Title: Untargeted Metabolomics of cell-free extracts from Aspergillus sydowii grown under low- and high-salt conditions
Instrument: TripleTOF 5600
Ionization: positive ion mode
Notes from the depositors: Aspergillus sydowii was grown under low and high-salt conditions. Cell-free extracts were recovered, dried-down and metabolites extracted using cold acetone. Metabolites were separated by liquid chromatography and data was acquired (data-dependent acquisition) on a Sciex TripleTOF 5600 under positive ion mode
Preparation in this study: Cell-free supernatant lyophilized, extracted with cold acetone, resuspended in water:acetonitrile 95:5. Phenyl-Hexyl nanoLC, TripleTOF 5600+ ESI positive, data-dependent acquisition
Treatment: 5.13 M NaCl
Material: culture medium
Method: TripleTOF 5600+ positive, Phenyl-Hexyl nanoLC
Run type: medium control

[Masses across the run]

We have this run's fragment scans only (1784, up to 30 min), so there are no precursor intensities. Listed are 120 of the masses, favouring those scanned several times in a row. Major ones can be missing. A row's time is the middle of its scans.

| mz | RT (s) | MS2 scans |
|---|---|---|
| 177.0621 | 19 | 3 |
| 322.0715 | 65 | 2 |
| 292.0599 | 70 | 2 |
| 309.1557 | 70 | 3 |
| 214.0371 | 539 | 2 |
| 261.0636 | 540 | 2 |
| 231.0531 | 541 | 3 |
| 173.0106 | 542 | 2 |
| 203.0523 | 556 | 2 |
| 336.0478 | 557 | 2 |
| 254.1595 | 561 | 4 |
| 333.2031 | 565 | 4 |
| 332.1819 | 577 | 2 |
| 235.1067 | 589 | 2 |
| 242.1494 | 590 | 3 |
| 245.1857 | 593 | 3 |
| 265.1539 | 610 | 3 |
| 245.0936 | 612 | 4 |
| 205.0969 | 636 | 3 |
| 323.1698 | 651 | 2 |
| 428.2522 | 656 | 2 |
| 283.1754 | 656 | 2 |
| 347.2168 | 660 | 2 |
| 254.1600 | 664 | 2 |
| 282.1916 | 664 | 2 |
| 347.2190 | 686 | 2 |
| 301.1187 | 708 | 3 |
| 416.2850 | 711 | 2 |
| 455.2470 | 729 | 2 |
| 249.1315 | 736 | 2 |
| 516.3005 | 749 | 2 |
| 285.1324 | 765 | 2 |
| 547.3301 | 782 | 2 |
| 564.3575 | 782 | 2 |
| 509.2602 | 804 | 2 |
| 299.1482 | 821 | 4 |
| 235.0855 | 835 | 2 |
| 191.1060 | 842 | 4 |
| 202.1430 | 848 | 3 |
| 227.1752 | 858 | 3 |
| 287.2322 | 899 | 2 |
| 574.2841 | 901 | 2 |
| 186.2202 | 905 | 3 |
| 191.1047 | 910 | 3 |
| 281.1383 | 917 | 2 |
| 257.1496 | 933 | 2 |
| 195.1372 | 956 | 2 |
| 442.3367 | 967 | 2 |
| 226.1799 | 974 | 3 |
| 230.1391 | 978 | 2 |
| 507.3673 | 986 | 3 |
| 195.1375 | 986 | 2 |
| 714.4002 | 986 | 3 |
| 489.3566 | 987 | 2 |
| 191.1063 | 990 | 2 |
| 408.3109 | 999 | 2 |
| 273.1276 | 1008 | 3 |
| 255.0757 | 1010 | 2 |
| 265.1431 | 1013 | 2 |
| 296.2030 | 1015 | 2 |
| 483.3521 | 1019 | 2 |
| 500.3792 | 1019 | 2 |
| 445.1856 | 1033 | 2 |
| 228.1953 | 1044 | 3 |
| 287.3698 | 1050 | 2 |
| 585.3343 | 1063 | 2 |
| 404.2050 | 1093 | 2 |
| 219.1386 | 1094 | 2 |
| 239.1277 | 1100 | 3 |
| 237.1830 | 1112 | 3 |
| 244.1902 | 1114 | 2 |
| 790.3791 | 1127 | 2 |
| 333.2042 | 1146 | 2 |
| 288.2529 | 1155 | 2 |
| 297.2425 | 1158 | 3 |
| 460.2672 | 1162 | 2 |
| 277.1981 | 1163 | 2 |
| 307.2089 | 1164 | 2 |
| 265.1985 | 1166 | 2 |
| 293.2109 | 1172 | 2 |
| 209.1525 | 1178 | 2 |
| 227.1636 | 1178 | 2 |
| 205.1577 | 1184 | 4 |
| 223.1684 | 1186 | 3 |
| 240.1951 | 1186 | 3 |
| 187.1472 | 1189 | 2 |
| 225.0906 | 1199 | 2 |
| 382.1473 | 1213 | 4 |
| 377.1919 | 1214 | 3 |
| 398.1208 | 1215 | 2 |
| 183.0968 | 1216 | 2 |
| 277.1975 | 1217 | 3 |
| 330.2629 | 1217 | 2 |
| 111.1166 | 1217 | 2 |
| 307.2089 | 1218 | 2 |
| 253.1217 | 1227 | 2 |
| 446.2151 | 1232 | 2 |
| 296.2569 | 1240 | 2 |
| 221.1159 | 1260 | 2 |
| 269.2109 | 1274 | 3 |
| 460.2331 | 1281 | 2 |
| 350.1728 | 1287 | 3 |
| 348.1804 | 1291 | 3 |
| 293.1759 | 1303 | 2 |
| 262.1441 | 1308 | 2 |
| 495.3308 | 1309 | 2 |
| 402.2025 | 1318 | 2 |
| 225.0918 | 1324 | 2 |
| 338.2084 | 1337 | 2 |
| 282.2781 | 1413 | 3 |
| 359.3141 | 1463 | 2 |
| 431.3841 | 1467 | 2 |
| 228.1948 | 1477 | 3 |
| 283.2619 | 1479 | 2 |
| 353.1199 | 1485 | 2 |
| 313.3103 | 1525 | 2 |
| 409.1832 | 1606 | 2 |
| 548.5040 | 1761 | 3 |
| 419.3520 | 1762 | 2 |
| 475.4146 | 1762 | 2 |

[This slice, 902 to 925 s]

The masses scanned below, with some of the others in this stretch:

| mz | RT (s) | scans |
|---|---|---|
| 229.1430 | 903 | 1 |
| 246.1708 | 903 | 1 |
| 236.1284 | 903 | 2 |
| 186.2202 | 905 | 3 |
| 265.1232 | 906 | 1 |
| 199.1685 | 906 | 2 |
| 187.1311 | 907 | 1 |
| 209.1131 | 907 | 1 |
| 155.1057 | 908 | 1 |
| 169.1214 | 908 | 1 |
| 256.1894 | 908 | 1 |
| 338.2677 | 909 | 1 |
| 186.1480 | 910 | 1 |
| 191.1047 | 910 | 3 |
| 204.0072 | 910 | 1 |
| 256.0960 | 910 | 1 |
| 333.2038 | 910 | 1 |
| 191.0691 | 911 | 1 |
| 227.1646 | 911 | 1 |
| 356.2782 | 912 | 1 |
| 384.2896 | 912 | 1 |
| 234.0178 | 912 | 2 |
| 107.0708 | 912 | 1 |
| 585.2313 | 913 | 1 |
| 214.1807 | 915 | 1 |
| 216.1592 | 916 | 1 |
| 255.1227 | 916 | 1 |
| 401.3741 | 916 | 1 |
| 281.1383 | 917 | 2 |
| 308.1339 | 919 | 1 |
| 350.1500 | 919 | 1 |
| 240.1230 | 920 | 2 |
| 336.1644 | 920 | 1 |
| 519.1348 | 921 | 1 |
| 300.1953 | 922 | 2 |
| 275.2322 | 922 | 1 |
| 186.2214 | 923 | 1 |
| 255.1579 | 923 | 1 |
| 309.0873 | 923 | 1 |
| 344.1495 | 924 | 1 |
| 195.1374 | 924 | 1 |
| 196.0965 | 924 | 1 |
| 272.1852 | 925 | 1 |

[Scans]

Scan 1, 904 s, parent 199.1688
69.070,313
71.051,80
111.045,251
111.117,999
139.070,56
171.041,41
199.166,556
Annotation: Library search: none. Formula candidates: C12H23O2+ 0.44. Low-mass fragments fit 111.117 C8H15+, 69.070 C5H9+.

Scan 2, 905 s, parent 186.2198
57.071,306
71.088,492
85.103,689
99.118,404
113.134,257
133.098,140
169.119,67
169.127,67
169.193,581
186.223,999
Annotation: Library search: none. Formula: undetermined. Neutral losses: NH3 to 169.193. Low-mass fragments fit 169.193 C12H25+.

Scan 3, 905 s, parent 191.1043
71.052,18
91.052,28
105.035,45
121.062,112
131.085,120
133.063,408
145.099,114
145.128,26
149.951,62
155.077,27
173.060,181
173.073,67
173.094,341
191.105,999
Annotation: Likely formula C10H16O2 ([M+Na]+, ion C10H16NaO2+). Another ion of the same compound would help confirm this.
Peak formulas, by exact mass:
- 121.062 C6H10NaO+ (loss of C4H6O)
- 131.085 C10H11+
- 173.094 C10H14NaO+ (loss of H2O)
- 191.105 C10H16NaO2+ (precursor)

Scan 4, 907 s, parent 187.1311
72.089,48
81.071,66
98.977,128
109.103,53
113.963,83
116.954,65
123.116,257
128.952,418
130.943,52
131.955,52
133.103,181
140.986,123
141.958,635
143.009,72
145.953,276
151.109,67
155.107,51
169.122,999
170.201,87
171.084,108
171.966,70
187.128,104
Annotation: Likely formula C10H18O3 ([M+H]+, ion C10H19O3+).

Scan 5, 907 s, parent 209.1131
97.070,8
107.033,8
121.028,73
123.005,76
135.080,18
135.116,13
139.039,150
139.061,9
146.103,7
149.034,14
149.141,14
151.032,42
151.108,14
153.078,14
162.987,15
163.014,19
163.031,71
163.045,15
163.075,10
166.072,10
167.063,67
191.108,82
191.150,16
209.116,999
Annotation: Elutes with scan 4, and together they fit one molecule, C10H18O3, as [M+H]+ there and [M+Na]+ here. That would make the ion C10H18NaO3+.

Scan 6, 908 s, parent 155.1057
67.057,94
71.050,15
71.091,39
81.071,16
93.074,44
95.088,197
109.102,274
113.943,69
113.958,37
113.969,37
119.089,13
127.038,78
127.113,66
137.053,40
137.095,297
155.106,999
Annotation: Likely formula C9H14O2 ([M+H]+, ion C9H15O2+). A better scan would help confirm this.
Peak formulas, by exact mass:
- 71.050 C4H7O+ (loss of C5H8O)
- 81.071 C6H9+ (loss of C3H6O2)
- 109.102 C8H13+ (loss of CH2O2)
- 127.113 C8H15O+ (loss of CO)
- 137.095 C9H13O+ (loss of H2O)
- 155.106 C9H15O2+ (precursor)

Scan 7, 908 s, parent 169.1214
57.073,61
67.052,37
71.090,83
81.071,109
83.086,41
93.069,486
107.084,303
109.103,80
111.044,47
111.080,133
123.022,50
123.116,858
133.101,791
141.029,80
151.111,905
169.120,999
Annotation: Appears at about the same time as scan 3, and together they fit one molecule, C10H16O2, as [M+Na]+ there and [M+H]+ here. That would make the ion C10H17O2+.
Peak formulas, by exact mass:
- 81.071 C6H9+ (loss of C4H8O2)
- 83.086 C6H11+ (loss of C4H6O2)
- 93.069 C7H9+ (loss of C3H8O2)
- 107.084 C8H11+ (loss of C2H6O2)
- 111.044 C6H7O2+ (loss of C4H10)
- 111.080 C7H11O+ (loss of C3H6O)
- 123.116 C9H15+ (loss of CH2O2)
- 133.101 C10H13+ (loss of 2 H2O)
- 151.111 C10H15O+ (loss of H2O)
- 169.120 C10H17O2+ (precursor)

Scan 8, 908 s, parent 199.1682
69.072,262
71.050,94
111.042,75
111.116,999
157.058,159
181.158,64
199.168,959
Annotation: The ion is C12H23O2+.
Peak formulas, by exact mass:
- 71.050 C4H7O+
- 111.116 C8H15+ (loss of C4H8O2)
- 181.158 C12H21O+ (loss of H2O)
- 199.168 C12H23O2+ (precursor)

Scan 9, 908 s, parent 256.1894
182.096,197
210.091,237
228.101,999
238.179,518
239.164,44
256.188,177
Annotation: Best ion formula, uncertain: C14H26NO3+. Another ion of the same compound would help confirm this. Some main peaks are unassigned, so the spectrum may be mixed.

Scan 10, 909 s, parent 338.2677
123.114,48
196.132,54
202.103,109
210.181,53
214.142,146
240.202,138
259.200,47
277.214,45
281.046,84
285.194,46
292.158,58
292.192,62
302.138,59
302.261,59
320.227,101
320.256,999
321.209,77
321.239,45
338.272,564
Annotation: Best ion formula, uncertain: C20H36NO3+.
Peak formulas, by exact mass:
- 196.132 C11H18NO2+
- 214.142 C11H20NO3+
- 277.214 C18H29O2+ (loss of C2H7NO)
- 320.256 C20H34NO2+ (loss of H2O)
- 321.239 C20H33O3+ (loss of NH3)
- 338.272 C20H36NO3+ (precursor)

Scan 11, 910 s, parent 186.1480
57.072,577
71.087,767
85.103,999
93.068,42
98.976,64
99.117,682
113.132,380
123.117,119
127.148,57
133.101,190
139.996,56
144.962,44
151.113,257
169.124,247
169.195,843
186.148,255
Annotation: Appears at about the same time as scan 3, and together they fit one molecule, C10H16O2, as [M+Na]+ there and [M+NH4]+ here. So this ion is probably C10H20NO2+.
Peak formulas, by exact mass:
- 85.103 C6H13+
- 93.068 C7H9+
- 99.117 C7H15+ (loss of C3H5NO2)
- 113.132 C8H17+ (loss of C2H3NO2)
- 123.117 C9H15+ (loss of CH5NO2)
- 127.148 C9H19+ (loss of CHNO2)
- 133.101 C10H13+ (loss of 2 H2O + NH3)
- 151.113 C10H15O+ (loss of H2O + NH3)
- 186.148 C10H20NO2+ (precursor)

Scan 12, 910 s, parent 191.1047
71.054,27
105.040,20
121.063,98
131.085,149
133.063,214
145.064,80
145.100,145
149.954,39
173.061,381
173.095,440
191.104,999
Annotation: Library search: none. Formula: undetermined. Neutral losses: H2O to 173.095, CH2O2 to 145.100, C2H6O to 145.064.

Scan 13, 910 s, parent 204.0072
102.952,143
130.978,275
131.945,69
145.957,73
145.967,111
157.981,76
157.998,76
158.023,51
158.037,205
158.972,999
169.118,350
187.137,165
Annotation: Reads as inorganic or metal-containing ion. A better scan would help confirm this.

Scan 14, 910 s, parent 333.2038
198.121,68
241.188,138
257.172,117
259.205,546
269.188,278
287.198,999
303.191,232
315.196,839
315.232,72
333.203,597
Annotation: Likely formula C20H28O4 ([M+H]+, ion C20H29O4+).
Peak formulas, by exact mass:
- 259.205 C18H27O+ (loss of C2H2O3)
- 269.188 C19H25O+ (loss of CH2O2 + H2O)
- 287.198 C19H27O2+ (loss of CH2O2)
- 315.196 C20H27O3+ (loss of H2O)
- 333.203 C20H29O4+ (precursor)

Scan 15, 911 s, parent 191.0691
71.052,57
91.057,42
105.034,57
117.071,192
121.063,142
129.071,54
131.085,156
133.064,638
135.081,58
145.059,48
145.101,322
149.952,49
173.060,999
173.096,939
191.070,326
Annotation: The ion is C11H11O3+.
Peak formulas, by exact mass:
- 105.034 C7H5O+ (loss of C4H6O2)
- 117.071 C9H9+ (loss of C2H2O3)
- 121.063 C8H9O+ (loss of C3H2O2)
- 129.071 C10H9+ (loss of CH2O3)
- 133.064 C9H9O+ (loss of C2H2O2)
- 135.081 C9H11O+ (loss of C2O2)
- 173.060 C11H9O2+ (loss of H2O)
- 191.070 C11H11O3+ (precursor)

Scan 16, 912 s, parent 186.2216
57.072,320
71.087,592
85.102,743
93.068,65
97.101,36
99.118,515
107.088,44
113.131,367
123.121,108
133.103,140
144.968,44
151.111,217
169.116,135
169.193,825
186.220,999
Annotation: The ion is C12H28N+.
Peak formulas, by exact mass:
- 71.087 C5H11+
- 85.102 C6H13+
- 97.101 C7H13+
- 99.118 C7H15+ (loss of C5H13N)
- 113.131 C8H17+ (loss of C4H11N)
- 186.220 C12H28N+ (precursor)

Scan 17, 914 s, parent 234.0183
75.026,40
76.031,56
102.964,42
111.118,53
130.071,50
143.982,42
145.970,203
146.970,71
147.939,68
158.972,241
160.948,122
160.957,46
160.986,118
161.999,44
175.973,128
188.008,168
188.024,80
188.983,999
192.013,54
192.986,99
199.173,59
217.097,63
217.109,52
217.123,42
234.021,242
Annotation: Reads as inorganic or metal-containing ion.

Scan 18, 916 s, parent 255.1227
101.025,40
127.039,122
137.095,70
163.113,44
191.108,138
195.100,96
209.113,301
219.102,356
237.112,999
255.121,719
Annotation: Likely formula C13H18O5 ([M+H]+, ion C13H19O5+).
Chance of each structure for C13H18O5 [M+H]+:
- 0.20 Phomalone, CCCC(=O)c1c(OC)cc(O)c(CCO)c1O
- 0.80 other
Peak formulas, by exact mass:
- 127.039 C6H7O3+
- 137.095 C9H13O+
- 163.113 C11H15O+ (loss of C2H4O4)
- 191.108 C12H15O2+ (loss of CH2O2 + H2O)
- 195.100 C11H15O3+ (loss of C2H4O2)
- 219.102 C13H15O3+ (loss of 2 H2O)
- 237.112 C13H17O4+ (loss of H2O)
- 255.121 C13H19O5+ (precursor)

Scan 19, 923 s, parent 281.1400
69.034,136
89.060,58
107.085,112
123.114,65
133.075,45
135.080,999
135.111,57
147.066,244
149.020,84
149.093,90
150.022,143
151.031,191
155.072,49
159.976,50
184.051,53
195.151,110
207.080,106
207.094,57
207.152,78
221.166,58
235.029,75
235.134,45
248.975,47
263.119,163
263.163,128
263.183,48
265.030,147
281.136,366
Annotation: Likely formula C15H20O5 ([M+H]+, ion C15H21O5+). A better scan would help confirm this.
Peak formulas, by exact mass:
- 69.034 C4H5O+
- 89.060 C4H9O2+
- 107.085 C8H11+
- 135.080 C9H11O+
- 147.066 C6H11O4+
- 155.072 C8H11O3+
- 235.134 C14H19O3+ (loss of CH2O2)
- 281.136 C15H21O5+ (precursor)

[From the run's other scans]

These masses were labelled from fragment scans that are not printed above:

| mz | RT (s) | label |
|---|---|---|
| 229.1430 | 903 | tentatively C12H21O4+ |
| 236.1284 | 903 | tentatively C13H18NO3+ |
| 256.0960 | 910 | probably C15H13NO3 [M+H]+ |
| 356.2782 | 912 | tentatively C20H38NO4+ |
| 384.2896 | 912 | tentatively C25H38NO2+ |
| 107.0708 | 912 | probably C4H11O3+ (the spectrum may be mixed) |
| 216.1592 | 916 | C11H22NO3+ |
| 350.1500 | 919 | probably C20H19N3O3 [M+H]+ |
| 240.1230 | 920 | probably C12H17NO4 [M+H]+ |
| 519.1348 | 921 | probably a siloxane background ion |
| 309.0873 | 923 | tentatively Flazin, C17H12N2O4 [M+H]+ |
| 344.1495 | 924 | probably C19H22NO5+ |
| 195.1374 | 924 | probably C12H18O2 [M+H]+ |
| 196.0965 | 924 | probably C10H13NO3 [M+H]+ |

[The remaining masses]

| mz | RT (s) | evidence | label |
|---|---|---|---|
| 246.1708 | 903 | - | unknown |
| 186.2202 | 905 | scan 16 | C12H28N+ |
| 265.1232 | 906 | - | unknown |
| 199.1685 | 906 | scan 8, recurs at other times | C12H23O2+ (perhaps background, or a peak's tail) |
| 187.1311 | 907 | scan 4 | probably C10H18O3 [M+H]+ |
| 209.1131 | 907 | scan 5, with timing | probably [M+Na]+ of the molecule that gives 187.1311 (C10H18O3) |
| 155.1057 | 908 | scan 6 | probably C9H14O2 [M+H]+ |
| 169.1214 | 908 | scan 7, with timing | probably [M+H-H2O]+ of the molecule that gives 187.1311 (C10H18O3) |
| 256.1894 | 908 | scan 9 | tentatively C14H26NO3+ (the spectrum may be mixed) |
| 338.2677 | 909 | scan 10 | tentatively C20H36NO3+ |
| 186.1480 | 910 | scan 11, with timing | probably [M+NH4]+ of the molecule that gives 191.1047 (C10H16O2) |
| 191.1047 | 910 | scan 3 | probably C10H16O2 [M+Na]+ |
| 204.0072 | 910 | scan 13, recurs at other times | probably an inorganic or metal-containing ion (perhaps background, or a peak's tail) |
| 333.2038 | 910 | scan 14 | probably C20H28O4 [M+H]+ |
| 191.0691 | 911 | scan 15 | C11H11O3+ |
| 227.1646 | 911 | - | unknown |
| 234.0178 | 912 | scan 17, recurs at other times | probably an inorganic or metal-containing ion (perhaps background, or a peak's tail) |
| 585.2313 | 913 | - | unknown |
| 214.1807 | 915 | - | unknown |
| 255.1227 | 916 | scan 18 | probably C13H18O5 [M+H]+ |
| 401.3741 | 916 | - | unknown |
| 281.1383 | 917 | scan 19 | probably C15H20O5 [M+H]+ |
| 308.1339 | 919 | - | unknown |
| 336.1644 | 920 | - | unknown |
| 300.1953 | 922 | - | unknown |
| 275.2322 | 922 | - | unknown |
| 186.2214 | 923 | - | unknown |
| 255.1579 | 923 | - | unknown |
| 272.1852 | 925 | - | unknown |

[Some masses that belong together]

- At 907 s, 3 masses probably come from one molecule, C10H18O3: 187.1311 [M+H]+, 209.1131 [M+Na]+ and 169.1214 [M+H-H2O]+.
- At 910 s, 2 masses probably come from one molecule, C10H16O2: 191.1047 [M+Na]+ and 186.1480 [M+NH4]+.